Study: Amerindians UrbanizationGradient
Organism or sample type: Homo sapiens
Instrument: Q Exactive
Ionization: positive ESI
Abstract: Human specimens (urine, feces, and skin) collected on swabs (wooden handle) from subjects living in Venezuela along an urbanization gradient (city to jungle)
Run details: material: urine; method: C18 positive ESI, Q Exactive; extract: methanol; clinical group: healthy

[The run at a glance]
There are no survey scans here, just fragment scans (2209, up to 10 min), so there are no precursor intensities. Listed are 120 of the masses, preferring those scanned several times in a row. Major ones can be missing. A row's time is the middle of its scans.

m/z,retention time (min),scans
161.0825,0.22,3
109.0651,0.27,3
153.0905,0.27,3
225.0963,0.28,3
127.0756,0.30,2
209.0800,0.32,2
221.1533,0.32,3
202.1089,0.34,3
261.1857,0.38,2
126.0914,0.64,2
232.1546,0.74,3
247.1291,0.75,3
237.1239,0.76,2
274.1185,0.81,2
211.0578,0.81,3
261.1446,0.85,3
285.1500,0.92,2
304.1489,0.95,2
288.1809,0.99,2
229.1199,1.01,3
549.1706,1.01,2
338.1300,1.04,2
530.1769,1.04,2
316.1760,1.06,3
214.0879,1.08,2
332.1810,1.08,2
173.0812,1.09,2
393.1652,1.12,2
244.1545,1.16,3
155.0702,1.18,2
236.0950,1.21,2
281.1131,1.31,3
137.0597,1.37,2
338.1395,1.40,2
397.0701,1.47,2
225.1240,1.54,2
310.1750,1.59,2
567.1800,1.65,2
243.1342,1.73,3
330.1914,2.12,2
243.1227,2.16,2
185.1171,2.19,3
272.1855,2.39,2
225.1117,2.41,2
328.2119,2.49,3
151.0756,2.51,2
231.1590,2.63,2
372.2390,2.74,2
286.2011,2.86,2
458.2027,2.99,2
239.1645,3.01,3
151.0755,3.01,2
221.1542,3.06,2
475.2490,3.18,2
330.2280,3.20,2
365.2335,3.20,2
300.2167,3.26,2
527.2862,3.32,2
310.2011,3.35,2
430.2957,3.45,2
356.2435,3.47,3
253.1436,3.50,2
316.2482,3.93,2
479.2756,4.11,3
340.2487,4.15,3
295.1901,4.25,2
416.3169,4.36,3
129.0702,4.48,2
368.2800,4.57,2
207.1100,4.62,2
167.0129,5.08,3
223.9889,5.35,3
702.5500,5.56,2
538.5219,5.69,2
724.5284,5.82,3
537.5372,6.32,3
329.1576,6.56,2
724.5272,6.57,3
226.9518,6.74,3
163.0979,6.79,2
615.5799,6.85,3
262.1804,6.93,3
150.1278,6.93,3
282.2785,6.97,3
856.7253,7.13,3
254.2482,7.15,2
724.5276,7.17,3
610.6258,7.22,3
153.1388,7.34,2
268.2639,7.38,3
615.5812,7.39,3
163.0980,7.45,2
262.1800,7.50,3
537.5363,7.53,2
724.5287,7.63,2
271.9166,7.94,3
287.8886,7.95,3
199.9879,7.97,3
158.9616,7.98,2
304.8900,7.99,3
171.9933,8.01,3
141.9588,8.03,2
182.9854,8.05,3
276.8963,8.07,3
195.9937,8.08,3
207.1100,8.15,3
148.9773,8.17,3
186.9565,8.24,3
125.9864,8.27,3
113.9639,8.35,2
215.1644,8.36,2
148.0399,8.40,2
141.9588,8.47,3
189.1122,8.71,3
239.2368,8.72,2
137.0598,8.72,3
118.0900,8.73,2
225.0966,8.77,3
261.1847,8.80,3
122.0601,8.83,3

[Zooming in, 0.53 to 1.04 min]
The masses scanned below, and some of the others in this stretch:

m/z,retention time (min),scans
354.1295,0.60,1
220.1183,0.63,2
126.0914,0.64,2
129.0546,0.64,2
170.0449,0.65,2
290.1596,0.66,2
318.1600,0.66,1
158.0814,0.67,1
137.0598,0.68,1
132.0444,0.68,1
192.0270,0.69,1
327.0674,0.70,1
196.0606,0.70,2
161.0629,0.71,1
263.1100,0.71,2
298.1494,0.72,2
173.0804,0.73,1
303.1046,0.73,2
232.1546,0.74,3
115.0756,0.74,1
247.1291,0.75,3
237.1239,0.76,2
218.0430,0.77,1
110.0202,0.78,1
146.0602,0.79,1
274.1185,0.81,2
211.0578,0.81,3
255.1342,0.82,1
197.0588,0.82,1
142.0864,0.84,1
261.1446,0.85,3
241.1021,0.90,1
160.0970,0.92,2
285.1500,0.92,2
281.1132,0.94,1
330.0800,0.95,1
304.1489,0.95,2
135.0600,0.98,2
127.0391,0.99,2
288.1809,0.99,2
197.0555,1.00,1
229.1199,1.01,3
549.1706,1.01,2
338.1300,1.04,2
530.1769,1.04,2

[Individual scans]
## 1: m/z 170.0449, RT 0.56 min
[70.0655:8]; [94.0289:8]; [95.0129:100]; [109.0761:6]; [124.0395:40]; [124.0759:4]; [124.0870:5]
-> Losses from the precursor: CH2O2 to 124.0395, C2H5NO2 to 95.0129. Likely N-(2-furoyl)glycine, O=C(O)CNC(=O)c1ccco1 (C7H7NO4, [M+H]+).
Candidates for C7H7NO4 [M+H]+, with the chance of each: N-(2-furoyl)glycine, O=C(O)CNC(=O)c1ccco1 0.80 | none of these 0.20

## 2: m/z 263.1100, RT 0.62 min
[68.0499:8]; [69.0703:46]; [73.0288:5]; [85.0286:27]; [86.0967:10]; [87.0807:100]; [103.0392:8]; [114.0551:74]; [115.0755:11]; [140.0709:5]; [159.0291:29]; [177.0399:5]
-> Low-mass fragments fit 114.0551 C5H8NO2+, 87.0807 C5H11O+, 86.0967 C5H12N+, 85.0286 C4H5O2+, 69.0703 C5H9+.

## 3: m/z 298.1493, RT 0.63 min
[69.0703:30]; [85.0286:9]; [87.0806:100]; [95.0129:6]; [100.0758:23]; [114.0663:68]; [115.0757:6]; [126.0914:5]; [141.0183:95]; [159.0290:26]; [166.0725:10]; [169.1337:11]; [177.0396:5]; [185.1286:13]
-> Low-mass fragments fit 166.0725 C6H8N5O+, 114.0663 C4H8N3O+, 100.0758 C5H10NO+, 87.0806 C5H11O+, 69.0703 C5H9+.

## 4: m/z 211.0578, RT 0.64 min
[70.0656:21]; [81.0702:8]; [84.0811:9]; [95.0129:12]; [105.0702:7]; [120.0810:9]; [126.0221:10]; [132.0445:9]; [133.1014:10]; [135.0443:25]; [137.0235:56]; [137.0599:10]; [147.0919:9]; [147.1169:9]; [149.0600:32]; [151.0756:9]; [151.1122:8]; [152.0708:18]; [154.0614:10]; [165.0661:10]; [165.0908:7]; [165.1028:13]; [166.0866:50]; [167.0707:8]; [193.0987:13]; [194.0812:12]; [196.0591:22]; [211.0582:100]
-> Low-mass fragments fit 154.0614 C6H8N3O2+, 81.0702 C6H9+.

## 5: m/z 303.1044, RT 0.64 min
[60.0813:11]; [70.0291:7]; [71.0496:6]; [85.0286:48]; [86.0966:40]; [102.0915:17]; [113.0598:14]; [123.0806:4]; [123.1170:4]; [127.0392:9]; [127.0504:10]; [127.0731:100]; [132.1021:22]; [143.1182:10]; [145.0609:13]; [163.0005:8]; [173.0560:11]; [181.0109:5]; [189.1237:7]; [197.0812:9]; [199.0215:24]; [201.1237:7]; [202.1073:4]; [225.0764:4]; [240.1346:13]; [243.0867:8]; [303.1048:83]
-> Losses from the precursor: C6H8O6 to 127.0731. Low-mass fragments fit 113.0598 C6H9O2+, 102.0915 C5H12NO+, 86.0966 C5H12N+, 85.0286 C4H5O2+, 60.0813 C3H10N+.

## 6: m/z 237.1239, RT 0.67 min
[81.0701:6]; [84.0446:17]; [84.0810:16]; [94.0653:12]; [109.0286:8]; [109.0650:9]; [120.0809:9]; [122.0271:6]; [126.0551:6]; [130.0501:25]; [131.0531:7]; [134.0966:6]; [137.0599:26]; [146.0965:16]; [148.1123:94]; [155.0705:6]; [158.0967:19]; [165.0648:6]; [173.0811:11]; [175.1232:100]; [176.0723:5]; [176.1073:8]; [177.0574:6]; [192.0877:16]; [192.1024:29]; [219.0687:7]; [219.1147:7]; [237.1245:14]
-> Losses from the precursor: CH3NO to 192.1024. The ion is C12H17N2O3+.
Candidates for C12H18N2O4 [M+H-H2O]+, with the chance of each: pyrraline, NC(CCCCn1c(C=O)ccc1CO)C(=O)O 0.25 | none of these 0.75

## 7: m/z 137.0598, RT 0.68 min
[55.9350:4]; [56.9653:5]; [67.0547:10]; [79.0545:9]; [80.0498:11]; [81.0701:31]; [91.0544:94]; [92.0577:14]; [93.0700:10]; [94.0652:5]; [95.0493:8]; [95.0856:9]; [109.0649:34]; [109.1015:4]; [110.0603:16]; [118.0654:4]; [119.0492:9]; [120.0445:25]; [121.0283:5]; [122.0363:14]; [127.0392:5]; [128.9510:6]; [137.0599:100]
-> Losses from the precursor: CO to 109.0649, CO2 to 93.0700, CH2O2 to 91.0544. Likely formula C8H8O2 ([M+H]+, ion C8H9O2+).
Candidates for C8H8O2 [M+H]+, with the chance of each: 4-ethylcyclohexa-3,5-diene-1,2-dione, CCC1=CC(=O)C(=O)C=C1 0.05 | 3-ethylcyclohexa-3,5-diene-1,2-dione, CCC1=CC=CC(=O)C1=O 0.05 | 2,6-Dimethylbenzoquinone, CC1=CC(=O)C=C(C)C1=O 0.04 | none of these 0.86

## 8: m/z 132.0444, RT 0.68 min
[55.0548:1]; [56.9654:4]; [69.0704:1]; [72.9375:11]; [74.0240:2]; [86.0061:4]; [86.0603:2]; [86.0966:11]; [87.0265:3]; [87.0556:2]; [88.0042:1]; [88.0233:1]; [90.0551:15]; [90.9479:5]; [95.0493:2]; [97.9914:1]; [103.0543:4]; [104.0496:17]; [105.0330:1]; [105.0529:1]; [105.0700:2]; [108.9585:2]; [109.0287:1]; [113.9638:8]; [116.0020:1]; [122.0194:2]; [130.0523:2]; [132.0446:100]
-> Losses from the precursor: CO to 104.0496. Ion formula probably C8H6NO+. Possibly formed in the source.

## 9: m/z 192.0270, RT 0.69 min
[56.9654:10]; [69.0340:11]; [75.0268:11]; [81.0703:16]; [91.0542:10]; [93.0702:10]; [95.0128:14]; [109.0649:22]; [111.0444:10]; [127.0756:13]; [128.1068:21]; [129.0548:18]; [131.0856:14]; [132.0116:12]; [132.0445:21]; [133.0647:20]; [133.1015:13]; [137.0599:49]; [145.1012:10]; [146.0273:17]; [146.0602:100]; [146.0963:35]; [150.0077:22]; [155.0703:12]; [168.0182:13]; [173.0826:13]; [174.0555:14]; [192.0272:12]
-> Comes out with scan 1, and the two masses fit one molecule, C7H7NO4, as [M+H]+ there and [M+Na]+ here. The ion is then C7H7NNaO4+.

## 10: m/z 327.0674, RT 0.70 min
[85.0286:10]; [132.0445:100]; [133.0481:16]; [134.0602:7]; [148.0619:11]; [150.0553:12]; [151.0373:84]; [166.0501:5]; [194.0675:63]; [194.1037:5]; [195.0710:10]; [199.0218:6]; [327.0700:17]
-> Ion formula probably C12H16NaO9+. This scan alone may not settle the call. Some main peaks are unassigned, so the spectrum may be mixed.

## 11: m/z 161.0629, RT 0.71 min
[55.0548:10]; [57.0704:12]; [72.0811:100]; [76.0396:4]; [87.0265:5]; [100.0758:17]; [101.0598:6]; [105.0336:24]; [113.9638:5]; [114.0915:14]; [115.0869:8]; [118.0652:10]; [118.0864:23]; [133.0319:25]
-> Losses from the precursor: C2H4 to 133.0319. Low-mass fragments fit 115.0869 C5H11N2O+, 101.0598 C5H9O2+, 100.0758 C5H10NO+, 57.0704 C4H9+, 55.0548 C4H7+.

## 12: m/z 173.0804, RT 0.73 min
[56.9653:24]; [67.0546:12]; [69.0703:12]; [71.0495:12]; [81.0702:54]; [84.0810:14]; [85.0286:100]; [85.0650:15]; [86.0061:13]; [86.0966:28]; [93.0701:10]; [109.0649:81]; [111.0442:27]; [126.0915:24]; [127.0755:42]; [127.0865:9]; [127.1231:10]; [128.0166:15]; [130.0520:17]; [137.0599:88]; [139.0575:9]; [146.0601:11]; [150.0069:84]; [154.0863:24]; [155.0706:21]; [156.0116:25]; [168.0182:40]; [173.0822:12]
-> Losses from the precursor: H2O to 155.0706, 2 H2O to 137.0599, CH2O2 to 127.0755, CH2O2 + H2O to 109.0649. Low-mass fragments fit 127.0755 C7H11O2+, 111.0442 C6H7O2+, 109.0649 C7H9O+, 85.0286 C4H5O2+, 81.0702 C6H9+.

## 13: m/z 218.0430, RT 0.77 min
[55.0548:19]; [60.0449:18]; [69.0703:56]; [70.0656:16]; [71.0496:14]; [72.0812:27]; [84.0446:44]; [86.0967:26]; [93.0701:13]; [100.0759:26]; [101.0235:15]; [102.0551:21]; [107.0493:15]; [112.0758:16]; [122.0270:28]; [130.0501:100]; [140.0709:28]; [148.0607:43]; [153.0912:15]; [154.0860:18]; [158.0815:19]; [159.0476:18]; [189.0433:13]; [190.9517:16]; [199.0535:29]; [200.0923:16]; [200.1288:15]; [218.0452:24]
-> Low-mass fragments fit 130.0501 C5H8NO3+, 101.0235 C4H5O3+, 84.0446 C4H6NO+, 60.0449 C2H6NO+, 55.0548 C4H7+.

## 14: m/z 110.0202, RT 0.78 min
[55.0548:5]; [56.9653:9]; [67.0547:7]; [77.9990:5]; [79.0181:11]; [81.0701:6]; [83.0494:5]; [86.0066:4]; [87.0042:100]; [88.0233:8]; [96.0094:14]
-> Unknown.

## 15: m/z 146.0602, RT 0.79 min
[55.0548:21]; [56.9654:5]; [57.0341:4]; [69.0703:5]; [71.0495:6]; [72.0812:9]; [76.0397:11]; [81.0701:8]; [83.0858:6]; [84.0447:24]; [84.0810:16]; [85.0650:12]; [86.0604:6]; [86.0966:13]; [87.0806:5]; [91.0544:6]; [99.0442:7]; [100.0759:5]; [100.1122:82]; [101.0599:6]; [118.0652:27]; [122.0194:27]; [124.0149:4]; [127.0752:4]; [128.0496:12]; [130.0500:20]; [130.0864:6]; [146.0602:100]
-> Losses from the precursor: H2O to 128.0496, CO to 118.0652. Ion formula probably C9H8NO+.

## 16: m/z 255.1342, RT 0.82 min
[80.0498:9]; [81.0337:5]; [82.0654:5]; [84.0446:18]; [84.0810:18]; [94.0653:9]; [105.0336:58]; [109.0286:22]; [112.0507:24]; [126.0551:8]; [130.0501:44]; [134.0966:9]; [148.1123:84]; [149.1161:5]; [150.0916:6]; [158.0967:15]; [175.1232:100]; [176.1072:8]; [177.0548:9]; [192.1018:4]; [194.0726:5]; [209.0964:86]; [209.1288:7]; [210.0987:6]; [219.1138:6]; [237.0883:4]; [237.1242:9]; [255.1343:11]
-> Likely formula C12H18N2O4 ([M+H]+, ion C12H19N2O4+).
Candidates for C12H18N2O4 [M+H]+, with the chance of each: pyrraline, NC(CCCCn1c(C=O)ccc1CO)C(=O)O 0.24 | none of these 0.76

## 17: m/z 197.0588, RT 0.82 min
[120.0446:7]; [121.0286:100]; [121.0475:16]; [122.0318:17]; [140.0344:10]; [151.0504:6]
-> Ion formula probably C13H9O2+. Possibly formed in the source.

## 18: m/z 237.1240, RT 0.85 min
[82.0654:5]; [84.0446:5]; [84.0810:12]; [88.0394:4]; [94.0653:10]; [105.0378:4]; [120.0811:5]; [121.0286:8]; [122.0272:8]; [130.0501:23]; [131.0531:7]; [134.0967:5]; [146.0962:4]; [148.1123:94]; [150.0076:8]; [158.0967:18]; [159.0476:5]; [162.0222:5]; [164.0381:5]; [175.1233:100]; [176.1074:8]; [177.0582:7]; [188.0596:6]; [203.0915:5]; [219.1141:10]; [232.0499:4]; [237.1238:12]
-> Comes out with scan 16, and together they fit one molecule, C12H18N2O4, as [M+H]+ there and [M+H-H2O]+ here. The ion is then C12H17N2O3+.

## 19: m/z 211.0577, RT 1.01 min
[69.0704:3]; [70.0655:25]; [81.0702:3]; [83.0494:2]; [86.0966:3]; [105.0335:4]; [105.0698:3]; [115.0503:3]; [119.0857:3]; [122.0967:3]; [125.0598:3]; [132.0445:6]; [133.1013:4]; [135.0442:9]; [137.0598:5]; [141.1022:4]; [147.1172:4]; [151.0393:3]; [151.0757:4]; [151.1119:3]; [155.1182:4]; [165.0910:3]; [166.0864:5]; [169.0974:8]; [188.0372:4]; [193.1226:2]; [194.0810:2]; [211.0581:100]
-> Low-mass fragments fit 115.0503 C4H7N2O2+, 83.0494 C5H7O+, 81.0702 C6H9+, 69.0704 C5H9+.

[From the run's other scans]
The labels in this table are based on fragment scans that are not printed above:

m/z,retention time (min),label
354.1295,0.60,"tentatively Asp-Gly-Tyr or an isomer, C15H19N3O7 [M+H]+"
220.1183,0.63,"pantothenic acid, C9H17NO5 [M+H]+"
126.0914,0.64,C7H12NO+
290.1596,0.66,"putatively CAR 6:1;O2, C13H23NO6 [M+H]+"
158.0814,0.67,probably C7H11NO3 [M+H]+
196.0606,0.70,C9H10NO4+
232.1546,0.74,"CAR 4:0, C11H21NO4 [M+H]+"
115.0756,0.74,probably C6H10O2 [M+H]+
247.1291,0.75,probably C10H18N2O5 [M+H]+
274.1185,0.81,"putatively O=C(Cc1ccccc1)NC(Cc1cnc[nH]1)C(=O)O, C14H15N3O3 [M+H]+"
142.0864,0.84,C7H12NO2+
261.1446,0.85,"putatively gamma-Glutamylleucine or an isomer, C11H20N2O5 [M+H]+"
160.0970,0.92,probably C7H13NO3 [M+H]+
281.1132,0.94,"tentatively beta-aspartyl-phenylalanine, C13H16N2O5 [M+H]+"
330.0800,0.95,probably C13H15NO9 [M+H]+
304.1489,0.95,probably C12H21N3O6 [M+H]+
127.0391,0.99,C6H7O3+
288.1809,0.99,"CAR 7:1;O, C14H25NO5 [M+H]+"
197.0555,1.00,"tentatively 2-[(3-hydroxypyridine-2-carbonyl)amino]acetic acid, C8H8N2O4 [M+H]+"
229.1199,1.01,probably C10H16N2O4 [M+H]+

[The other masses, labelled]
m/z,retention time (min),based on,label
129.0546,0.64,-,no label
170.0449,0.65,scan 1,"likely N-(2-furoyl)glycine, C7H7NO4 [M+H]+"
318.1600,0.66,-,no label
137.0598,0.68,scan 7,probably C8H8O2 [M+H]+
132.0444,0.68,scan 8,tentatively C8H6NO+
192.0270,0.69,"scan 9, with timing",probably [M+Na]+ of the molecule that gives 170.0449 (likely N-(2-furoyl)glycine)
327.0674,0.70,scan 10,tentatively C12H16NaO9+ (the spectrum may be mixed)
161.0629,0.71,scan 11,no label
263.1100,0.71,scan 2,no label
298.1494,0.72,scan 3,no label
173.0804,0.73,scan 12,no label
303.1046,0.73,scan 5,no label
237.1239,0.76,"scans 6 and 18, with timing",probably [M+H-H2O]+ of the molecule that gives 255.1342 (C12H18N2O4)
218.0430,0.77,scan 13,no label
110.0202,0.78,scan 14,no label
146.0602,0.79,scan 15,tentatively C9H8NO+
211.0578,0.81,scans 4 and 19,no label
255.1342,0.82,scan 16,probably C12H18N2O4 [M+H]+
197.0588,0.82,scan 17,tentatively C13H9O2+
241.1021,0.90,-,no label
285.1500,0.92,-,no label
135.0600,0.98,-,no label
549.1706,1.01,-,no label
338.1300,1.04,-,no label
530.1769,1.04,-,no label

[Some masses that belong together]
- At 0.65 min, 2 masses probably come from one molecule, likely N-(2-furoyl)glycine (C7H7NO4): 170.0449 [M+H]+ and 192.0270 [M+Na]+.
- At 0.82 min, 2 masses probably come from one molecule, C12H18N2O4: 255.1342 [M+H]+ and 237.1239 [M+H-H2O]+.